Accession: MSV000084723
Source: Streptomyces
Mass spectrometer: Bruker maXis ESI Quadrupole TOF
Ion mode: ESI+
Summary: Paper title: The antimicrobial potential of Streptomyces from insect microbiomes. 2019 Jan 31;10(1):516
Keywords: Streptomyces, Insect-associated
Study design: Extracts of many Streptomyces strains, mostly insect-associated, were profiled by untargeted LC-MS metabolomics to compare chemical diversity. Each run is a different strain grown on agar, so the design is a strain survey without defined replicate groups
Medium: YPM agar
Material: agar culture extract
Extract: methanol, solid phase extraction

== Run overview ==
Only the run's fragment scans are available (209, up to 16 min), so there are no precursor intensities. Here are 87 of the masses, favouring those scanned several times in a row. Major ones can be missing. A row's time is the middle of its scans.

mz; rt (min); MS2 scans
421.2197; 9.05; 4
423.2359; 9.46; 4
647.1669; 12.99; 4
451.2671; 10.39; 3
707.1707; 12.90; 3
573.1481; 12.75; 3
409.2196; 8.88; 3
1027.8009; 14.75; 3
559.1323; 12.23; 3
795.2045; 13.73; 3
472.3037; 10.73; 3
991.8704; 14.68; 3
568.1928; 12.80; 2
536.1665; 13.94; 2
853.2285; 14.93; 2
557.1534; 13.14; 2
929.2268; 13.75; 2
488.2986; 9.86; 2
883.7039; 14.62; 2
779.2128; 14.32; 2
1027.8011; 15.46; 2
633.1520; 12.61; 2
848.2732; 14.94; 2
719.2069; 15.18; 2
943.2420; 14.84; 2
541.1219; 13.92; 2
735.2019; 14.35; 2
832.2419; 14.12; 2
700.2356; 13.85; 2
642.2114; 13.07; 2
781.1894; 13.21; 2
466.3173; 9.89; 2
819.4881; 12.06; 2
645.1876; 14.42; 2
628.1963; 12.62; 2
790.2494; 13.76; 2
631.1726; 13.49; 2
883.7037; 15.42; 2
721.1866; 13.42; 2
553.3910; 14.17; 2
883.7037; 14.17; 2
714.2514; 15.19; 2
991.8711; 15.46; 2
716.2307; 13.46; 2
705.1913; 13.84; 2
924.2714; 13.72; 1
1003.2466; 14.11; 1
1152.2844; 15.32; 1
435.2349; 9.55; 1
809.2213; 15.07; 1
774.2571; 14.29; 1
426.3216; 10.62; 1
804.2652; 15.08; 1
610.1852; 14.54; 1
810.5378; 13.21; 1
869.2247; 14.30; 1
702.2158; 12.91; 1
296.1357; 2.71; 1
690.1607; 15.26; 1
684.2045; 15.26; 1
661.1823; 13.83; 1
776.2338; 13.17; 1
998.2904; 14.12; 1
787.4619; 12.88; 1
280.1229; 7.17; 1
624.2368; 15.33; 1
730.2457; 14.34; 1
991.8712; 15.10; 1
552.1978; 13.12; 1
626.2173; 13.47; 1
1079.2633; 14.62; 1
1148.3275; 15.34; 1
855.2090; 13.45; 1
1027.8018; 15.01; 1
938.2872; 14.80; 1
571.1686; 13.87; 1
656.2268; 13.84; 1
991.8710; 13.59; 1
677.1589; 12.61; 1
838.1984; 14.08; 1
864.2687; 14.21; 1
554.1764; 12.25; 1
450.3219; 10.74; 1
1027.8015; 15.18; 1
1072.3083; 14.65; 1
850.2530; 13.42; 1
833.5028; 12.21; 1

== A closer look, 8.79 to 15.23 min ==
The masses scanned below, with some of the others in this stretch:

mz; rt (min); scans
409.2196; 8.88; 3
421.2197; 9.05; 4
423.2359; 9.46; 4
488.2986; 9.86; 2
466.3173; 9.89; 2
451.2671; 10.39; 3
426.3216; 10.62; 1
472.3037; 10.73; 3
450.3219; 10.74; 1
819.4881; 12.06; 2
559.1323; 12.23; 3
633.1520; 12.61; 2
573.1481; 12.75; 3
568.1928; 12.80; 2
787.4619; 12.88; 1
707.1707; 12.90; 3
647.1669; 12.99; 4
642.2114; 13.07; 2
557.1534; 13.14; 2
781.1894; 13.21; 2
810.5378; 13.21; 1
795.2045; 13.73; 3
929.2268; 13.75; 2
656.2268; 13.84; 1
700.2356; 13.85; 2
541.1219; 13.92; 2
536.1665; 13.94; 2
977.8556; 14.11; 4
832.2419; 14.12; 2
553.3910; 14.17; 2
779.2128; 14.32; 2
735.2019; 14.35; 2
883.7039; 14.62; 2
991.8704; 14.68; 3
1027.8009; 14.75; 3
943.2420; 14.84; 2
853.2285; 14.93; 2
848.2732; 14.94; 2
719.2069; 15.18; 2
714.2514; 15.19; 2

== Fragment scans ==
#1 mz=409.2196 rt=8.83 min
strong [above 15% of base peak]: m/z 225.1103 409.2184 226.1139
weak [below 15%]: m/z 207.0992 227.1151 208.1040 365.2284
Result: Likely CC(O)CC1CCC(C(C)C(=O)OC(C)CC2CCC(C(C)C(=O)O)O2)O1 or a close isomer (C20H34O7, [M+Na]+). Confidence 0.70. Likely class: Carboxylic acids and derivatives.
Peak formulas, by exact mass:
- 207.0992 C10H16NaO3+
- 365.2284 C19H34NaO5+ loss of CO2
- 409.2184 precursor
Candidates for C20H34O7 [M+Na]+, with the chance of each:
- CC(O)CC1CCC(C(C)C(=O)OC(C)CC2CCC(C(C)C(=O)O)O2)O1 0.43
- none of these 0.57

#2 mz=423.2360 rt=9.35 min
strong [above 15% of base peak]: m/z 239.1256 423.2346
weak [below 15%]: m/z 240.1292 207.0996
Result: Tentatively Bonactin, CCC(O)CC1CCC(C(C)C(=O)OC(C)CC2CCC(C(C)C(=O)O)O2)O1 (C21H36O7, [M+Na]+). Confidence 0.60. Likely class: Carboxylic acids and derivatives.
Peak formulas, by exact mass:
- 207.0996 C10H16NaO3+
- 239.1256 C11H20NaO4+
- 423.2346 precursor
Candidates for C21H36O7 [M+Na]+, with the chance of each:
- Bonactin, CCC(O)CC1CCC(C(C)C(=O)OC(C)CC2CCC(C(C)C(=O)O)O2)O1 0.60
- homononactyl nonactate, CCC(CC1CCC(C(C)C(=O)O)O1)OC(=O)C(C)C1CCC(CC(C)O)O1 0.12
- Feigrisolide C, CCC(O)CC1CCC(O)C(C)C(=O)OC(C)CC2CCC(O2)C(C)C(=O)O1 0.05
- COC(=O)C(C)C1CCC(CC(C)OC(=O)C(C)C2CCC(CC(C)O)O2)O1 (in silico) 0.03
- none of these 0.20

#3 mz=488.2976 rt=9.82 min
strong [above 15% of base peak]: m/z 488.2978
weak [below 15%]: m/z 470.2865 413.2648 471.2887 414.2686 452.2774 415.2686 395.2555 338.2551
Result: Likely glycocholic acid, CC(CCC(=O)NCC(=O)O)C1CCC2C3C(O)CC4CC(O)CCC4(C)C3CC(O)C12C or a close isomer (C26H43NO6, [M+Na]+). Confidence 0.81. Likely class: Steroids and steroid derivatives.
Peak formulas, by exact mass:
- 338.2551 C16H36NO6+
- 413.2648 C24H38NaO4+ loss of C2H5NO2
- 470.2865 C26H41NNaO5+ loss of H2O
- 488.2978 precursor
Candidates for C26H43NO6 [M+Na]+, with the chance of each:
- glycocholic acid, CC(CCC(=O)NCC(=O)O)C1CCC2C3C(O)CC4CC(O)CCC4(C)C3CC(O)C12C 0.39
- CC(CCC(=O)NCC(=O)O)C1CCC2C3CC(O)C4CC(O)CCC4(C)C3CC(O)C12C 0.11
- CC(CCC(=O)NCC(=O)O)C1CCC2C3(O)CCC4CC(O)CCC4(C)C3CC(O)C12C 0.05
- none of these 0.45

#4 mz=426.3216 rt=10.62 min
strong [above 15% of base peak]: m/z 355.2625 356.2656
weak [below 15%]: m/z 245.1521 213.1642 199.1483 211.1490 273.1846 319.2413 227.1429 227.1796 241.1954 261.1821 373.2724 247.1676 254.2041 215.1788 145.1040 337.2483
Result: cholic acid, CC(CCC(=O)O)C1CCC2C3C(O)CC4CC(O)CCC4(C)C3CC(O)C12C or a close isomer (C24H40O5, [M+NH4]+). Confidence 0.92. Likely class: Steroids and steroid derivatives. This scan alone may not settle the call.
Peak formulas, by exact mass:
- 199.1483 C15H19+
- 211.1490 C16H19+
- 213.1642 C16H21+
- 215.1788 C16H23+
- 227.1429 C16H19O+
- 227.1796 C17H23+
- 355.2625 C24H35O2+
- 373.2724 C24H37O3+ loss of 2 H2O + NH3
Candidates for C24H40O5 [M+NH4]+, with the chance of each:
- cholic acid, CC(CCC(=O)O)C1CCC2C3C(O)CC4CC(O)CCC4(C)C3CC(O)C12C 0.38
- CC(CCC(=O)O)C1C(O)CC2C3C(O)CC4CCCCC4(C)C3CC(O)C21C 0.05
- CC(CCC(=O)O)C1CC(O)C2C3CCC4CC(O)CCC4(C)C3C(O)CC12C 0.05
- avicholic acid, CC(CCC(=O)O)C1C(O)CC2C3C(O)CC4CC(O)CCC4(C)C3CCC21C 0.04
- CC(CCC(=O)O)C1CCC2C3C(O)CC4CC(O)CCC4(C)C3C(O)CC12C 0.03
- none of these 0.45

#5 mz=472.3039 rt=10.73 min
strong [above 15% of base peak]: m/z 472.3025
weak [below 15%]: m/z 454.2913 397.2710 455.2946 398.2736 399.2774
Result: Tentatively glycodeoxycholic acid, CC(CCC(=O)NCC(=O)O)C1CCC2C3CCC4CC(O)CCC4(C)C3CC(O)C12C (C26H43NO5, [M+Na]+). Confidence 0.68. Likely class: Steroids and steroid derivatives.
Peak formulas, by exact mass:
- 397.2710 C24H38NaO3+ loss of C2H5NO2
- 454.2913 C26H41NNaO4+ loss of H2O
- 472.3025 precursor
Candidates for C26H43NO5 [M+Na]+, with the chance of each:
- glycodeoxycholic acid, CC(CCC(=O)NCC(=O)O)C1CCC2C3CCC4CC(O)CCC4(C)C3CC(O)C12C 0.68
- Glycoursodeoxycholic acid, CC(CCC(=O)NCC(=O)O)C1CCC2C3C(O)CC4CC(O)CCC4(C)C3CCC12C 0.04
- Glycohyodeoxycholic acid, CC(CCC(=O)NCC(=O)O)C1CCC2C3CC(O)C4CC(O)CCC4(C)C3CCC12C 0.04
- none of these 0.24

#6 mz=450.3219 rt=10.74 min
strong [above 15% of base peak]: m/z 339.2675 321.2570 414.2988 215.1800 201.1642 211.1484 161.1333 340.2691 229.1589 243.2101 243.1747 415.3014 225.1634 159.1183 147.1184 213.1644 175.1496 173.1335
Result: Elutes with scan 5, and the two masses fit one molecule, C26H43NO5, as [M+Na]+ there and [M+H]+ here. From this scan alone: Likely Glycoursodeoxycholic acid, CC(CCC(=O)NCC(=O)O)C1CCC2C3C(O)CC4CC(O)CCC4(C)C3CCC12C (C26H43NO5, [M+H]+). Confidence 0.80. Likely class: Steroids and steroid derivatives.
Peak formulas, by exact mass:
- 147.1184 C11H15+
- 159.1183 C12H15+
- 161.1333 C12H17+
- 173.1335 C13H17+
- 175.1496 C13H19+
- 201.1642 C15H21+
- 211.1484 C16H19+
- 213.1644 C16H21+
- 215.1800 C16H23+
- 225.1634 C17H21+
- 229.1589 C16H21O+
- 243.1747 C17H23O+
- 243.2101 C18H27+
- 321.2570 C24H33+
- 339.2675 C24H35O+
- 414.2988 C26H40NO3+ loss of 2 H2O
Candidates for C26H43NO5 [M+H]+, with the chance of each:
- Glycoursodeoxycholic acid, CC(CCC(=O)NCC(=O)O)C1CCC2C3C(O)CC4CC(O)CCC4(C)C3CCC12C 0.80
- glycodeoxycholic acid, CC(CCC(=O)NCC(=O)O)C1CCC2C3CCC4CC(O)CCC4(C)C3CC(O)C12C 0.03
- none of these 0.17

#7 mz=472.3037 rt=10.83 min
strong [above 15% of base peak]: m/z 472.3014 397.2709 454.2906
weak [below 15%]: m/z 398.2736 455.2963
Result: Appears at about the same time as scan 6, and the two masses fit one molecule, C26H43NO5, as [M+H]+ there and [M+Na]+ here. Without that clue: Tentatively glycodeoxycholic acid, CC(CCC(=O)NCC(=O)O)C1CCC2C3CCC4CC(O)CCC4(C)C3CC(O)C12C (C26H43NO5, [M+Na]+). Confidence 0.68. Likely class: Steroids and steroid derivatives.
Peak formulas, by exact mass:
- 397.2709 C24H38NaO3+ loss of C2H5NO2
- 454.2906 C26H41NNaO4+ loss of H2O
- 472.3014 precursor
Candidates for C26H43NO5 [M+Na]+, with the chance of each:
- glycodeoxycholic acid, CC(CCC(=O)NCC(=O)O)C1CCC2C3CCC4CC(O)CCC4(C)C3CC(O)C12C 0.68
- Glycoursodeoxycholic acid, CC(CCC(=O)NCC(=O)O)C1CCC2C3C(O)CC4CC(O)CCC4(C)C3CCC12C 0.04
- Glycohyodeoxycholic acid, CC(CCC(=O)NCC(=O)O)C1CCC2C3CC(O)C4CC(O)CCC4(C)C3CCC12C 0.04
- none of these 0.24

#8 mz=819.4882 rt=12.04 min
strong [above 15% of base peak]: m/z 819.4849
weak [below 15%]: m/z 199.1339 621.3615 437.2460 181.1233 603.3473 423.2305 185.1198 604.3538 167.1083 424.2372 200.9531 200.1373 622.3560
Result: Best ion formula, uncertain: C43H72NaO13+. Confidence 0.64.
Peak formulas, by exact mass:
- 167.1083 C10H15O2+
- 181.1233 C11H17O2+
- 185.1198 C10H17O3+
- 199.1339 C11H19O3+
- 603.3473 C32H52NaO9+
- 819.4849 precursor
Candidates for C43H72O13 [M+Na]+, with the chance of each:
- CCC(O)CC1CCC(C(C)C(=O)OC(C)CC2CCC(C(C)C(=O)OC(CC)CC3CCC(C(C)C(=O)OC(CC)CC4CCC(C(C)C(=O)O)O4)O3)O2)O1 (in silico) 0.05
- CCC(O)CC1CCC(C(C)C(=O)OC(C)CC2CCC(C(C)C(=O)OC(CC)CC3CCC(C(C)C(=O)OC(C)CC4CCC(C(C)C(=O)OC)O4)O3)O2)O1 (in silico) 0.05
- CCC(O)CC1CCC(C(C)C(=O)OC(CC)CC2CCC(C(C)C(=O)OC(C)CC3CCC(C(C)C(=O)OC(CC)CC4CCC(C(C)C(=O)O)O4)O3)O2)O1 0.03
- none of these 0.87

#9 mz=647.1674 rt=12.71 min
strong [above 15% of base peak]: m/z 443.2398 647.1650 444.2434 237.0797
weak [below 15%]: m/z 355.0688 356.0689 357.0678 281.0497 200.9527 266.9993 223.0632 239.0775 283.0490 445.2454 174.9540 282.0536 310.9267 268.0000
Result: Reads as siloxane background ion. This scan alone may not settle the call. Confidence 0.92.

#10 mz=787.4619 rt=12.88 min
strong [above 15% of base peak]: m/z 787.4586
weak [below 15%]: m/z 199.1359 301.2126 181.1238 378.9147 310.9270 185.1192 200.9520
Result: Best ion formula, uncertain: C42H68NaO12+. This scan alone may not settle the call. Confidence 0.65.
Peak formulas, by exact mass:
- 181.1238 C11H17O2+
- 185.1192 C10H17O3+
- 301.2126 C18H30NaO2+
- 787.4586 precursor

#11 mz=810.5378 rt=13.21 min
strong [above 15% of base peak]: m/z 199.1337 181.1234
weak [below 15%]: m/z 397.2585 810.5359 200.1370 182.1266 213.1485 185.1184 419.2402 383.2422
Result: Tentatively CCC1CC2CCC(O2)C(C)C(=O)OC(C)CC2CCC(O2)C(C)C(=O)OC(C(C)C)CC2CCC(O2)C(C)C(=O)OC(CC)CC2CCC(O2)C(C)C(=O)O1 or a related isomer (C44H72O12, [M+NH4]+). Confidence 0.52.
Peak formulas, by exact mass:
- 181.1234 C11H17O2+
- 185.1184 C10H17O3+
- 199.1337 C11H19O3+
- 213.1485 C12H21O3+
- 810.5359 precursor
Candidates for C44H72O12 [M+NH4]+, with the chance of each:
- CCC1CC2CCC(O2)C(C)C(=O)OC(C)CC2CCC(O2)C(C)C(=O)OC(C(C)C)CC2CCC(O2)C(C)C(=O)OC(CC)CC2CCC(O2)C(C)C(=O)O1 0.31
- Tetranactin, CCC1CC2CCC(O2)C(C)C(=O)OC(CC)CC2CCC(O2)C(C)C(=O)OC(CC)CC2CCC(O2)C(C)C(=O)OC(CC)CC2CCC(O2)C(C)C(=O)O1 0.23
- CCC1CC2CCC(O2)C(C)C(=O)OC(C(C)C)CC2CCC(O2)C(C)C(=O)OC(CC)CC2CCC(O2)C(C)C(=O)OC(C)CC2CCC(O2)C(C)C(=O)O1 0.11
- none of these 0.35

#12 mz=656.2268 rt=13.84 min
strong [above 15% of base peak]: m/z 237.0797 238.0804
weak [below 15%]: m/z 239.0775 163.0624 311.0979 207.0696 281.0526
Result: Tentative formulas, best first: C31H39NNaO13+, score 0.18. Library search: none.

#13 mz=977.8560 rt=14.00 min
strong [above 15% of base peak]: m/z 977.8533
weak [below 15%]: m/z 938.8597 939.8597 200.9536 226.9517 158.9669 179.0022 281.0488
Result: Reads as siloxane background ion. This scan alone may not settle the call. Confidence 0.93.

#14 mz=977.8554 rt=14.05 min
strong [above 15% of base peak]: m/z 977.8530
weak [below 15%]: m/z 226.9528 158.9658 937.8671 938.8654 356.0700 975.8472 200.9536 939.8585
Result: Reads as siloxane background ion. This scan alone may not settle the call. Confidence 0.93.

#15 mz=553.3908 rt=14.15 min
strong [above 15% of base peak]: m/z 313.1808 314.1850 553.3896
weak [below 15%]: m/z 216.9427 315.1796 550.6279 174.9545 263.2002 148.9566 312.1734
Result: Best ion formula, uncertain: C30H58NaO5S+. Confidence 0.71.
Candidates for C30H58O5S [M+Na]+, with the chance of each:
- Didodecyl 3,3'-sulphinylbispropionate, CCCCCCCCCCCCOC(=O)CC[S+]([O-])CCC(=O)OCCCCCCCCCCCC 0.37
- none of these 0.63

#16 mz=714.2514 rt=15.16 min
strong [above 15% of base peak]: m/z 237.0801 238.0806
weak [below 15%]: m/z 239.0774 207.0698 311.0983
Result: Tentative formulas, best first: C39H40NO12+, score 0.10. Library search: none.

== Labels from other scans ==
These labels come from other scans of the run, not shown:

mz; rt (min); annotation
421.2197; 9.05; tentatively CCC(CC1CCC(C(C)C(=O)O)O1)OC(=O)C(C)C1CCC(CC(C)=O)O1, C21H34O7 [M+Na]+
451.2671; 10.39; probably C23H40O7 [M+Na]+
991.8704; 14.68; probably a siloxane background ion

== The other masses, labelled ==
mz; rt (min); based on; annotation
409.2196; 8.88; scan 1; likely CC(O)CC1CCC(C(C)C(=O)OC(C)CC2CCC(C(C)C(=O)O)O2)O1 or an isomer, C20H34O7 [M+Na]+
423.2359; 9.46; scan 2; tentatively Bonactin, C21H36O7 [M+Na]+
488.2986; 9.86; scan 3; likely glycocholic acid or an isomer, C26H43NO6 [M+Na]+
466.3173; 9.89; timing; probably [M+H]+ of the molecule that gives 488.2986 (likely glycocholic acid or an isomer)
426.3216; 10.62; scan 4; likely cholic acid or an isomer, C24H40O5 [M+NH4]+
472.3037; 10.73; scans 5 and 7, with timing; tentatively glycodeoxycholic acid, C26H43NO5 [M+Na]+, though it may just be [M+Na]+ of the molecule that gives 450.3219 (likely Glycoursodeoxycholic acid)
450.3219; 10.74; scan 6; likely Glycoursodeoxycholic acid, C26H43NO5 [M+H]+
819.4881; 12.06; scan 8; tentatively C43H72NaO13+
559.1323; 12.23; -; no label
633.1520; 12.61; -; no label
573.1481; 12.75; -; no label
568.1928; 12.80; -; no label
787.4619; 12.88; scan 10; tentatively C42H68NaO12+
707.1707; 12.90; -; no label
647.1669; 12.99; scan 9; probably a siloxane background ion
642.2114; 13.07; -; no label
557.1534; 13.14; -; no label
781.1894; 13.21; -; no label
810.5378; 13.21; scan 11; tentatively CCC1CC2CCC(O2)C(C)C(=O)OC(C)CC2CCC(O2)C(C)C(=O)OC(C(C)C)CC2CCC(O2)C(C)C(=O)OC(CC)CC2CCC(O2)C(C)C(=O)O1 or an isomer, C44H72O12 [M+NH4]+
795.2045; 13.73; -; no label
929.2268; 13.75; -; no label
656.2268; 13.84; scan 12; no label
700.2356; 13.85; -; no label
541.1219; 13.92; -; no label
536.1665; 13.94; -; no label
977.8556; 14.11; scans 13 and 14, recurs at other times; probably a siloxane background ion (perhaps background, or a peak's tail)
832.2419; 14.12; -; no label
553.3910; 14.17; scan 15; tentatively C30H58NaO5S+
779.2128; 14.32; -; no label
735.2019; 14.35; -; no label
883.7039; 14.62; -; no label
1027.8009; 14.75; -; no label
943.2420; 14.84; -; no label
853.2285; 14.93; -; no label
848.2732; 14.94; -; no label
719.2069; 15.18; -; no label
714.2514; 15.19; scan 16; no label

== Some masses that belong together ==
- At 9.86 min, 2 masses probably come from one molecule, likely glycocholic acid or an isomer (C26H43NO6): 488.2986 [M+Na]+ and 466.3173 [M+H]+.